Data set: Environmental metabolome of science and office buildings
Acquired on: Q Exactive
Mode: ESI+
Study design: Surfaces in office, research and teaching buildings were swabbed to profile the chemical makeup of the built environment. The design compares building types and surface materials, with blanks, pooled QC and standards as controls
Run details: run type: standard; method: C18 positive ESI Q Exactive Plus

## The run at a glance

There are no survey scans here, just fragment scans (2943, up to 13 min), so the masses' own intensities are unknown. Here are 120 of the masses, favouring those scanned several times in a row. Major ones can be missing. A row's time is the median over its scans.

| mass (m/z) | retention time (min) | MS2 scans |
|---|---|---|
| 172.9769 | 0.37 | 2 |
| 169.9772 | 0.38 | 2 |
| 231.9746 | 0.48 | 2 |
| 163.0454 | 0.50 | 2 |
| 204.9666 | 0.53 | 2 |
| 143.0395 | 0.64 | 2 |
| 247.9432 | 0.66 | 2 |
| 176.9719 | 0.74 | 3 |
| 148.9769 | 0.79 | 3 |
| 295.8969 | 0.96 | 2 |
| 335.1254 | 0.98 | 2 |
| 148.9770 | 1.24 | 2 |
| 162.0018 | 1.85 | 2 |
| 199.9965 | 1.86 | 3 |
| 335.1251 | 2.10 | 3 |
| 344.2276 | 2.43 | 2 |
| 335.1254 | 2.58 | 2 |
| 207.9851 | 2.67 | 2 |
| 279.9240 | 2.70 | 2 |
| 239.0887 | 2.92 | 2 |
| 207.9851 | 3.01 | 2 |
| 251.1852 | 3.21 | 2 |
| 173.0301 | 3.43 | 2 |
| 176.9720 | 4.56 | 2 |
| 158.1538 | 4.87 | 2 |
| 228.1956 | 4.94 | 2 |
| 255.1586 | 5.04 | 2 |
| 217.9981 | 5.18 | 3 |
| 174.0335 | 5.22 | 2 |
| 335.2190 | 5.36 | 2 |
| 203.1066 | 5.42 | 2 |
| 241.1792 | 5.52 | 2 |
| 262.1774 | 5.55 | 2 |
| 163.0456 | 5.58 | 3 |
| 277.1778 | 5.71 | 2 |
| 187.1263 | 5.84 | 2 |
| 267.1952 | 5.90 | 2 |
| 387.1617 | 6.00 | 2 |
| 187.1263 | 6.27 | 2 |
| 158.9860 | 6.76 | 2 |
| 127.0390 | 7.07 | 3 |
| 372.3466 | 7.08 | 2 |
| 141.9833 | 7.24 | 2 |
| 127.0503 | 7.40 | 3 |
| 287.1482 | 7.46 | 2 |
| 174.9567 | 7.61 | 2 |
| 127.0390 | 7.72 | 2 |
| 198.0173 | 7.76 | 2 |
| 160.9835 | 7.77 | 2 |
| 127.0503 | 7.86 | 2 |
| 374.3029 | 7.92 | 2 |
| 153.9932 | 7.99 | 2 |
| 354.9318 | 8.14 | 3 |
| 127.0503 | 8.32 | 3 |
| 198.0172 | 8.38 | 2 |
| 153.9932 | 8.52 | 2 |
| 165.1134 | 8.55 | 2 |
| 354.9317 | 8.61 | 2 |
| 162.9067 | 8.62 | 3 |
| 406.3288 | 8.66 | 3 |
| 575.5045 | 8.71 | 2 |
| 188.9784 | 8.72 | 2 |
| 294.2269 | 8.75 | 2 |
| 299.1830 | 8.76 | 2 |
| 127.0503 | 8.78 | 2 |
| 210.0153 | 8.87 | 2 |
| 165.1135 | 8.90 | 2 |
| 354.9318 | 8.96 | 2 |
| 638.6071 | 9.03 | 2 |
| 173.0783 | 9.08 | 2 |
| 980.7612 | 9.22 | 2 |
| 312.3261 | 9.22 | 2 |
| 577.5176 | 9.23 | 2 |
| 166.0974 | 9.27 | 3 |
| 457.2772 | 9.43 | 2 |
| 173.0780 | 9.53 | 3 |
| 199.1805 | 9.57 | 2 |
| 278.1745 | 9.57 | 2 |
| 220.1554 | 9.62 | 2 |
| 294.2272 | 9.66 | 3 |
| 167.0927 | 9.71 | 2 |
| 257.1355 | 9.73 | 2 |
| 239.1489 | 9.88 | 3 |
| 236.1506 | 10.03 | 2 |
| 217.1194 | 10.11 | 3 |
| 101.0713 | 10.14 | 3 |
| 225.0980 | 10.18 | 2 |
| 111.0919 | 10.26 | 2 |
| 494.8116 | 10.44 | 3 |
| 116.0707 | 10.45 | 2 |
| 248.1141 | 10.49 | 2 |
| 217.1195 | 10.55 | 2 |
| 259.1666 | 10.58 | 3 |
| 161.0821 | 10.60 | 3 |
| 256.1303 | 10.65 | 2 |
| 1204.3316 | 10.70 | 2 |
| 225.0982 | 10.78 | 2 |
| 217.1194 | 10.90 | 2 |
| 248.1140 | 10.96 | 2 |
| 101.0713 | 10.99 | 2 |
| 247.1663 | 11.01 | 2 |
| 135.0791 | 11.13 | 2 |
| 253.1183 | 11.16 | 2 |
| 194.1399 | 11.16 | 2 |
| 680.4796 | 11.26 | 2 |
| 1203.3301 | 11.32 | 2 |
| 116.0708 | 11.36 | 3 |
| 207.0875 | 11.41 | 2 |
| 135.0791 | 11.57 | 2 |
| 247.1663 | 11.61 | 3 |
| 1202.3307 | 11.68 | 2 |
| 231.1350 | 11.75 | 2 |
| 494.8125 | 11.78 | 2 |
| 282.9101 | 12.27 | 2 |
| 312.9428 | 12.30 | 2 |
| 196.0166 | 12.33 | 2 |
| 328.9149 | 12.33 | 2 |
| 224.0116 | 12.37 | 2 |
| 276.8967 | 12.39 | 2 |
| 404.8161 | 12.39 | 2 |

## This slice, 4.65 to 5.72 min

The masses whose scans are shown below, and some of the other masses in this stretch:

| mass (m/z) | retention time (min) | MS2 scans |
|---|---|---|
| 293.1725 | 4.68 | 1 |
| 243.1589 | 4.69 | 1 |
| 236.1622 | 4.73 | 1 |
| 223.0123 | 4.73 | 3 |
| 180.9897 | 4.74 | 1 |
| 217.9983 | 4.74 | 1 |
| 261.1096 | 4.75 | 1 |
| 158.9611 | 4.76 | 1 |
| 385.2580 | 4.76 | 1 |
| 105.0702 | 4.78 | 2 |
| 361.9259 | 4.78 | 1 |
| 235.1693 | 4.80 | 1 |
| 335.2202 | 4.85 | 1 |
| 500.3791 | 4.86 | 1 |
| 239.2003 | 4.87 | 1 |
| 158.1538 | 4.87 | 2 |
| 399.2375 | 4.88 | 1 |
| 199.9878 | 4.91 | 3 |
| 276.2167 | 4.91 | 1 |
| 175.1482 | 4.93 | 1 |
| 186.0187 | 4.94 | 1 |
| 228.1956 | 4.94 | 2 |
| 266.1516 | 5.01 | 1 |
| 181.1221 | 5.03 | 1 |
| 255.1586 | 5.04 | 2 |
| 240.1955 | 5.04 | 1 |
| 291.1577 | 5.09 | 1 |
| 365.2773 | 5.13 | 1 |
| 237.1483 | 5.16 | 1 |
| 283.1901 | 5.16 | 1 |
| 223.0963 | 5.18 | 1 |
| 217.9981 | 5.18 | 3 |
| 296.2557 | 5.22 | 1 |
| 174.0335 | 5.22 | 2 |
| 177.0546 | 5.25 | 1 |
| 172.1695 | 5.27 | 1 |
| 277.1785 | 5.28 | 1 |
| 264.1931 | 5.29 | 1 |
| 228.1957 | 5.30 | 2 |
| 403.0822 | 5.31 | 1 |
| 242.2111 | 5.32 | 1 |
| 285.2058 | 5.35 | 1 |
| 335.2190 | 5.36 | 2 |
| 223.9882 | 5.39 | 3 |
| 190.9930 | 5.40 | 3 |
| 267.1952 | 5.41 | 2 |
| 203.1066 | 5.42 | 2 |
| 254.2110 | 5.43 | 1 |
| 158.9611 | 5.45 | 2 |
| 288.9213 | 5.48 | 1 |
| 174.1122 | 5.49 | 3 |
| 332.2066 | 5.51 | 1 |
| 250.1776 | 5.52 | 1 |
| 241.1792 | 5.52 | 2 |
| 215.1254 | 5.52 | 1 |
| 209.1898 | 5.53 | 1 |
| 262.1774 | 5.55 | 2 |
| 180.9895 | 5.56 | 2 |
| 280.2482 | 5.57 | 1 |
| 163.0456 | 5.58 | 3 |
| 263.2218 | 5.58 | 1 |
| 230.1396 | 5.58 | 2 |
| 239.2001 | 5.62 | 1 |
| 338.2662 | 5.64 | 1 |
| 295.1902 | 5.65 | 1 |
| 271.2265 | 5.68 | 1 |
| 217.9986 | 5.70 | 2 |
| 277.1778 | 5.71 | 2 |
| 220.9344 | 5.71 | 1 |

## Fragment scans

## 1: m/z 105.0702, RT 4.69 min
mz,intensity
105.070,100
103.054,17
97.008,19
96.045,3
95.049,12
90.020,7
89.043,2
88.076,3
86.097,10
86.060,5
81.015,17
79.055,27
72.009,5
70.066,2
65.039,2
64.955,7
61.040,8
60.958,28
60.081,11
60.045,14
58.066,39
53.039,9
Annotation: Small ions: 103.054 C8H7+, 79.055 C6H7+, 65.039 C5H5+.

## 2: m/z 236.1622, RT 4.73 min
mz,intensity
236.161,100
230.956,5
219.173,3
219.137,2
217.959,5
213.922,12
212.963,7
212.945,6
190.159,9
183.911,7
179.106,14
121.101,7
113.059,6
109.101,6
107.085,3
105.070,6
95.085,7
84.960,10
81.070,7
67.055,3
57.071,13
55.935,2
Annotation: Composition C12H23NNaO2+; not identified further. Another ion of the same compound would help confirm this.

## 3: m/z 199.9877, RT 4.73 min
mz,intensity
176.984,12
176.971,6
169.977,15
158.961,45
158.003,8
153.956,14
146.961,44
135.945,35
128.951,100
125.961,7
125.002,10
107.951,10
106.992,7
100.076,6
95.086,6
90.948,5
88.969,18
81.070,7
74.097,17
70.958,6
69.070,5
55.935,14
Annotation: Likely inorganic or metal-containing ion. Estimated probability 0.80.

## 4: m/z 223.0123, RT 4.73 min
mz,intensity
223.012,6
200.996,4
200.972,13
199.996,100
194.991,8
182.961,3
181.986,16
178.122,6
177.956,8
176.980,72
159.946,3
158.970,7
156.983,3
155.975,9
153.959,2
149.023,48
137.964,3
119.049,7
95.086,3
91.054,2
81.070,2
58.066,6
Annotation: Likely inorganic or metal-containing ion. A better scan would help confirm this. Estimated probability 0.78.

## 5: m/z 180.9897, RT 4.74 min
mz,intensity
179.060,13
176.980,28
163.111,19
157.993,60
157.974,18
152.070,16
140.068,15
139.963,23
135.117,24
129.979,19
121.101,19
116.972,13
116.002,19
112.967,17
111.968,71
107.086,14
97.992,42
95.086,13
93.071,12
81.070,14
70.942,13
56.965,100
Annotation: Likely calcium adduct ion: CaC3H6N2O3Na+. Estimated probability 0.51.

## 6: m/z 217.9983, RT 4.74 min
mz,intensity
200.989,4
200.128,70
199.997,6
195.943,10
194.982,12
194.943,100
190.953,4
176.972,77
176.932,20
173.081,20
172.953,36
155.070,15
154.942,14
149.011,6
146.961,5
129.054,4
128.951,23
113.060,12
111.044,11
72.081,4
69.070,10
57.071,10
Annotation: Unassigned.

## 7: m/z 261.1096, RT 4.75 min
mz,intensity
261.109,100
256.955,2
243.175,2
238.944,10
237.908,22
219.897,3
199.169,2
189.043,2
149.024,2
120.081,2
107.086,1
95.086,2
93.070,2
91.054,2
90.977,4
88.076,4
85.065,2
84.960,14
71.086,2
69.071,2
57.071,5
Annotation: Ion formula probably C13H18NaO4+.

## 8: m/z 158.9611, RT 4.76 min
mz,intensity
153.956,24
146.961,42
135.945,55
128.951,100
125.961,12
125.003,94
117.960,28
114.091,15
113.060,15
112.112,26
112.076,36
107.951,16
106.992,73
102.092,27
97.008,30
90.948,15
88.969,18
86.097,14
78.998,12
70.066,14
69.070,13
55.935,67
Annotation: Likely iron adduct ion: FeC3H5NO3+. Estimated probability 0.95.

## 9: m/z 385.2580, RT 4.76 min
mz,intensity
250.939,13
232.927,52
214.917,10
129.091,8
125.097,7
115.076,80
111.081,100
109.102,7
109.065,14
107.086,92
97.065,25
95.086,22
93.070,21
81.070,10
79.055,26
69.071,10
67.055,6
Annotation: Ion formula probably C21H37O6+. Estimated probability 0.51.
Peak formulas, by exact mass:
67.055 C5H7+
69.071 C5H9+
79.055 C6H7+
81.070 C6H9+
93.070 C7H9+
95.086 C7H11+
97.065 C6H9O+
107.086 C8H11+
109.065 C7H9O+
109.102 C8H13+
111.081 C7H11O+
115.076 C6H11O2+
125.097 C8H13O+
129.091 C7H13O2+

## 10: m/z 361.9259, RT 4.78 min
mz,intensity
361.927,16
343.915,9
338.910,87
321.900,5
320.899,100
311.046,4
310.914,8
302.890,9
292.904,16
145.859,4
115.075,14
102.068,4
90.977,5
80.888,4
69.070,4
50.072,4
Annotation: Likely inorganic or metal-containing ion. Estimated probability 0.80.

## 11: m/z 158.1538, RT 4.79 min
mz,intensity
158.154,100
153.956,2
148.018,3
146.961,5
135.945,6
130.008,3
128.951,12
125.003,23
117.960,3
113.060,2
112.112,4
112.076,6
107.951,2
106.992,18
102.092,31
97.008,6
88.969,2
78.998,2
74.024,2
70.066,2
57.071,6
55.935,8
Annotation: Ion C9H20NO+, likely [M+H]+ of C9H19NO; structure open.

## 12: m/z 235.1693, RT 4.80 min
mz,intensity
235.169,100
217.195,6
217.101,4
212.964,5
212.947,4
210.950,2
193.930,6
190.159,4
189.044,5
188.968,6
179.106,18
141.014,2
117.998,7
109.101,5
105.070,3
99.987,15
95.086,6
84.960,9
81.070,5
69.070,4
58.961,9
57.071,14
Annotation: Composition C15H23O2+; not identified further.

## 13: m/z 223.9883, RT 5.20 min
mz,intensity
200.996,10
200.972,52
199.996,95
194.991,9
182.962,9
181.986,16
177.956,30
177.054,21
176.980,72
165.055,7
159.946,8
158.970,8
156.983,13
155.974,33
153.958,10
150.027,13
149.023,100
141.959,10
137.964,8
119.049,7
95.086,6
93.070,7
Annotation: Likely inorganic or metal-containing ion. Estimated probability 0.80.

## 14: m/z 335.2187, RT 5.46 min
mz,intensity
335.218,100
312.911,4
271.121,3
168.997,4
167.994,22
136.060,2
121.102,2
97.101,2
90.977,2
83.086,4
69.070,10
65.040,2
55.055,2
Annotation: Ion formula probably C18H32NaO4+. A better scan would help confirm this.

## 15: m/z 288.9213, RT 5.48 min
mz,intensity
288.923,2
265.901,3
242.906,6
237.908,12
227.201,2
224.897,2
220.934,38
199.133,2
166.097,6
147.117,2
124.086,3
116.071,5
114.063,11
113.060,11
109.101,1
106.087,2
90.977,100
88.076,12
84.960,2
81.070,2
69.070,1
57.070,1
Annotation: Likely inorganic or metal-containing ion. Estimated probability 0.80.

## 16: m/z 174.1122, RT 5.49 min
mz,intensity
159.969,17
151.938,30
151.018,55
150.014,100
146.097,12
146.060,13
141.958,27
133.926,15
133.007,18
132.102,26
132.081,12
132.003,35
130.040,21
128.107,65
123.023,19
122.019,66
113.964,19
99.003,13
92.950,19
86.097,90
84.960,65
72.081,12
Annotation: Ion C8H16NO3+, likely [M+H]+ of C8H15NO3; structure open. Some main peaks are unassigned, so the spectrum may be mixed.

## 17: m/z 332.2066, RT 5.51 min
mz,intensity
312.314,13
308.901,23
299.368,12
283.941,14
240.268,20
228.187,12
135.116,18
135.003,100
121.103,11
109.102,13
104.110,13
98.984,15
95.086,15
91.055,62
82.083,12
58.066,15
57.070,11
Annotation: Small ions: 135.116 C10H15+, 109.102 C8H13+, 95.086 C7H11+, 91.055 C7H7+, 58.066 C3H8N+, 57.070 C4H9+.

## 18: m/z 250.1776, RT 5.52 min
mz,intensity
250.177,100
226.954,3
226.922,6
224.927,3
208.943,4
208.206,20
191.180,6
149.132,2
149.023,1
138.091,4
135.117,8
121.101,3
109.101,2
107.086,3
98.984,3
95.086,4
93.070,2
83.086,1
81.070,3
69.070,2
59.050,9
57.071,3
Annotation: Composition C13H25NNaO2+; not identified further. Another ion of the same compound would help confirm this.

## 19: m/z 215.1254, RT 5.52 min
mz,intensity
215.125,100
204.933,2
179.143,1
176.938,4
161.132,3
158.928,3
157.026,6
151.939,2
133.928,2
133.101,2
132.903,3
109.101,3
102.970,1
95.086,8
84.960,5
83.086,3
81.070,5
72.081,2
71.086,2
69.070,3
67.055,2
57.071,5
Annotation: Ion C9H20NaO4+, likely [M+Na]+ of C9H20O4; structure open.

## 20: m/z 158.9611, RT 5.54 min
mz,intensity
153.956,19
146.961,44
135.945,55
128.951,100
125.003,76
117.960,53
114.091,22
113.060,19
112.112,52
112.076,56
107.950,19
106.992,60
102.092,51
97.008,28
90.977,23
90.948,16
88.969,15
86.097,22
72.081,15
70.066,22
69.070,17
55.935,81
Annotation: Likely iron adduct ion: FeC3H5NO3+. Estimated probability 0.95.

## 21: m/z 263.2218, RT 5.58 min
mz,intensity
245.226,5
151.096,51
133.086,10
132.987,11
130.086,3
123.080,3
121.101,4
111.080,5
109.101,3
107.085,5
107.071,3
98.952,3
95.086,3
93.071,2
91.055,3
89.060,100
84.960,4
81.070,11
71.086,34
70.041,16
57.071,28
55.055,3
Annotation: [M+H]+ of C14H30O4; best candidate, uncertain: 2-[2-(2-octoxyethoxy)ethoxy]ethanol, CCCCCCCCOCCOCCOCCO. Estimated probability 0.69. Class: Organooxygen compounds.
Structure candidates for C14H30O4 [M+H]+, most likely first:
69% 2-[2-(2-octoxyethoxy)ethoxy]ethanol, CCCCCCCCOCCOCCOCCO
4% 2-[2-[2-(2-ethylhexoxy)ethoxy]ethoxy]ethanol, CCCCC(CC)COCCOCCOCCO
27% something else
Peak formulas, by exact mass:
57.071 C4H9+
71.086 C5H11+
81.070 C6H9+
107.085 C8H11+
111.080 C7H11O+
151.096 C6H15O4+

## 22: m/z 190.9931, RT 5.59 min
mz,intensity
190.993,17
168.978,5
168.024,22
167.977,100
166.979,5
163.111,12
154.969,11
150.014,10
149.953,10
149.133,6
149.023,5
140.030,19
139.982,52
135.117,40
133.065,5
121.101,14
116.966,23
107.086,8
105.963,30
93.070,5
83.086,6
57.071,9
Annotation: Likely inorganic or metal-containing ion. A better scan would help confirm this. Estimated probability 0.78.

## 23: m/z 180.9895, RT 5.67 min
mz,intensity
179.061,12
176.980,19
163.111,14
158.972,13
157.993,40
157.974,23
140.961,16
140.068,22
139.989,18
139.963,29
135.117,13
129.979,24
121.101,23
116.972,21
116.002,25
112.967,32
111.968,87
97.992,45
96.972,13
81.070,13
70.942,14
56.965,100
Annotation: Likely calcium adduct ion: CaC3H6N2O3Na+. Estimated probability 0.51.

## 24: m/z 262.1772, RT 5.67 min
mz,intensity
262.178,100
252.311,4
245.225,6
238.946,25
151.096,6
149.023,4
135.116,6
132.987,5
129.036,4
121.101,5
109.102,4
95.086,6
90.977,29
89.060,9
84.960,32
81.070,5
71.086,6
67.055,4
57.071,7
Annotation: Small ions: 121.101 C9H13+, 109.102 C8H13+, 95.086 C7H11+, 89.060 C4H9O2+, 81.070 C6H9+, 71.086 C5H11+, 67.055 C5H7+, 57.071 C4H9+.

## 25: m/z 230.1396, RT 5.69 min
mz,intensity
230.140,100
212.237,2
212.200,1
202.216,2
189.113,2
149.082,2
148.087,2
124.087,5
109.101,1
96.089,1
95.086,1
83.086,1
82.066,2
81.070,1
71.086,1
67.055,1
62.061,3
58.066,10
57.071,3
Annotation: Ion formula probably C12H16N5+. Estimated probability 0.64.
Peak formulas, by exact mass:
57.071 C4H9+
58.066 C3H8N+
67.055 C5H7+
71.086 C5H11+
81.070 C6H9+
82.066 C5H8N+
83.086 C6H11+
95.086 C7H11+
109.101 C8H13+
124.087 C6H10N3+
148.087 C8H10N3+
149.082 C7H9N4+
230.140 C12H16N5+ (precursor)

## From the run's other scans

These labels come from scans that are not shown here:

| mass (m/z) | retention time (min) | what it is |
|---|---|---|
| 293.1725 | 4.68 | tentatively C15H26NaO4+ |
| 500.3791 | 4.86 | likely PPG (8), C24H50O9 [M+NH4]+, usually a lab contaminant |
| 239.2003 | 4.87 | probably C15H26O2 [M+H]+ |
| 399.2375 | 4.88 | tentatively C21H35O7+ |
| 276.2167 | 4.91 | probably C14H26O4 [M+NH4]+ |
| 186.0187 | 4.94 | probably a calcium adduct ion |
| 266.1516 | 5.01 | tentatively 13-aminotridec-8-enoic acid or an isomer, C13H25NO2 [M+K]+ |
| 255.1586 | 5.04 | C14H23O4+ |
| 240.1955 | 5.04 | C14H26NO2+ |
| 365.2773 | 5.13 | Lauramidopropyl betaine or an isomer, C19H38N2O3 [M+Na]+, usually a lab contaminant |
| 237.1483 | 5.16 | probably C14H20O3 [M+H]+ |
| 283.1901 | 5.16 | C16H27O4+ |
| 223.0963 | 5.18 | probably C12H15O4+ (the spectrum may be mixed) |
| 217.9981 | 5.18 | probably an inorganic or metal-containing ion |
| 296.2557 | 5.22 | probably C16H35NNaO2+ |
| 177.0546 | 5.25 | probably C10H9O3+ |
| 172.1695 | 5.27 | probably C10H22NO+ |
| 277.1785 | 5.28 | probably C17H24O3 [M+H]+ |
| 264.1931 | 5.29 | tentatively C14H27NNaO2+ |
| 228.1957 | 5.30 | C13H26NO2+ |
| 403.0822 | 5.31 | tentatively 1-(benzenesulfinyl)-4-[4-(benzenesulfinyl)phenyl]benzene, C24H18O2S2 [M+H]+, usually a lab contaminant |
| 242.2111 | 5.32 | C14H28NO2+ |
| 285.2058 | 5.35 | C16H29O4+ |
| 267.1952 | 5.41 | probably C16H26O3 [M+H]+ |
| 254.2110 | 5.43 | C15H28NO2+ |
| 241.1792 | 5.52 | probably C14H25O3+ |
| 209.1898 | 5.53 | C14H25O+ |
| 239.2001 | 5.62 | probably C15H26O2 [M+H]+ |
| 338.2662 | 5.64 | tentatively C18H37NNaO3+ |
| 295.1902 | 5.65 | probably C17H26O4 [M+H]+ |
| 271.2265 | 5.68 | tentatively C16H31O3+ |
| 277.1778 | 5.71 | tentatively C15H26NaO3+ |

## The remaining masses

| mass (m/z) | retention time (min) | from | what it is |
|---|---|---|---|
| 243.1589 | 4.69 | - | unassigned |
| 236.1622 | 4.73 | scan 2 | probably C12H23NNaO2+ |
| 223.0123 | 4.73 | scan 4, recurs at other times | probably an inorganic or metal-containing ion (perhaps background, or a peak's tail) |
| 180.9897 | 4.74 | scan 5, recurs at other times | probably a calcium adduct ion (perhaps background, or a peak's tail) |
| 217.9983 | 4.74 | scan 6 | unassigned |
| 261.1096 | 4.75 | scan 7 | tentatively C13H18NaO4+ |
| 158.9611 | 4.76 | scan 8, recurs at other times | probably an iron adduct ion (perhaps background, or a peak's tail) |
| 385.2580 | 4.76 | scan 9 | tentatively C21H37O6+ |
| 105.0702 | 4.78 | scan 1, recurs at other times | unassigned (perhaps background, or a peak's tail) |
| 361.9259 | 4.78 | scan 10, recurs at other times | probably an inorganic or metal-containing ion (perhaps background, or a peak's tail) |
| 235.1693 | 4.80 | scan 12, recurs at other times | probably C15H23O2+ (perhaps background, or a peak's tail) |
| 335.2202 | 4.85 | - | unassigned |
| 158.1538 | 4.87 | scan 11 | probably C9H19NO [M+H]+ |
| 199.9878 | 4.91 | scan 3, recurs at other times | probably an inorganic or metal-containing ion (perhaps background, or a peak's tail) |
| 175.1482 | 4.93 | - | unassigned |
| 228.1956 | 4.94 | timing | probably [M+H]+ of the molecule that gives 266.1516 (tentatively 13-aminotridec-8-enoic acid or an isomer) |
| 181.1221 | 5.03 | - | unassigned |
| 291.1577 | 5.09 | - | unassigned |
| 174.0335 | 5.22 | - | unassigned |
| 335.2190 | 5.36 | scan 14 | tentatively C18H32NaO4+ |
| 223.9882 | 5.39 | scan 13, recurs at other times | probably an inorganic or metal-containing ion (perhaps background, or a peak's tail) |
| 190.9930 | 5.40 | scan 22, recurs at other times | probably an inorganic or metal-containing ion (perhaps background, or a peak's tail) |
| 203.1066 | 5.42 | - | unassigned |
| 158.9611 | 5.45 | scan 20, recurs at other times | probably an iron adduct ion (perhaps background, or a peak's tail) |
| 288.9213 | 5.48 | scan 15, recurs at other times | probably an inorganic or metal-containing ion (perhaps background, or a peak's tail) |
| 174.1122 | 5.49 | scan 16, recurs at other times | probably C8H15NO3 [M+H]+ (the spectrum may be mixed) (perhaps background, or a peak's tail) |
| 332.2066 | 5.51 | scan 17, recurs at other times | unassigned (perhaps background, or a peak's tail) |
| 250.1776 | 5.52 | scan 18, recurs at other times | probably C13H25NNaO2+ (perhaps background, or a peak's tail) |
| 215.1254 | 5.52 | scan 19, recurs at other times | probably C9H20O4 [M+Na]+ (perhaps background, or a peak's tail) |
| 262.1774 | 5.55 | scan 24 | unassigned |
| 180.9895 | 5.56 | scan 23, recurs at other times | probably a calcium adduct ion (perhaps background, or a peak's tail) |
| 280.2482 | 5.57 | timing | probably [M+NH4]+ of the molecule that gives 263.2218 (tentatively 2-[2-(2-octoxyethoxy)ethoxy]ethanol), usually a lab contaminant |
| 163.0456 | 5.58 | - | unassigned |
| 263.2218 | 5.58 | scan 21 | tentatively 2-[2-(2-octoxyethoxy)ethoxy]ethanol, C14H30O4 [M+H]+, usually a lab contaminant |
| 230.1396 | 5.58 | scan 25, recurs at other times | tentatively C12H16N5+ (perhaps background, or a peak's tail) |
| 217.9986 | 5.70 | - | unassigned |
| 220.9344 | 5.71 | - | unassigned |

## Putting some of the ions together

- At 5.01 min, 2 masses probably come from one molecule, tentatively 13-aminotridec-8-enoic acid or an isomer (C13H25NO2): 266.1516 [M+K]+ and 228.1956 [M+H]+.
- At 5.58 min, 2 masses probably come from one molecule, tentatively 2-[2-(2-octoxyethoxy)ethoxy]ethanol (C14H30O4), usually a lab contaminant: 263.2218 [M+H]+ and 280.2482 [M+NH4]+.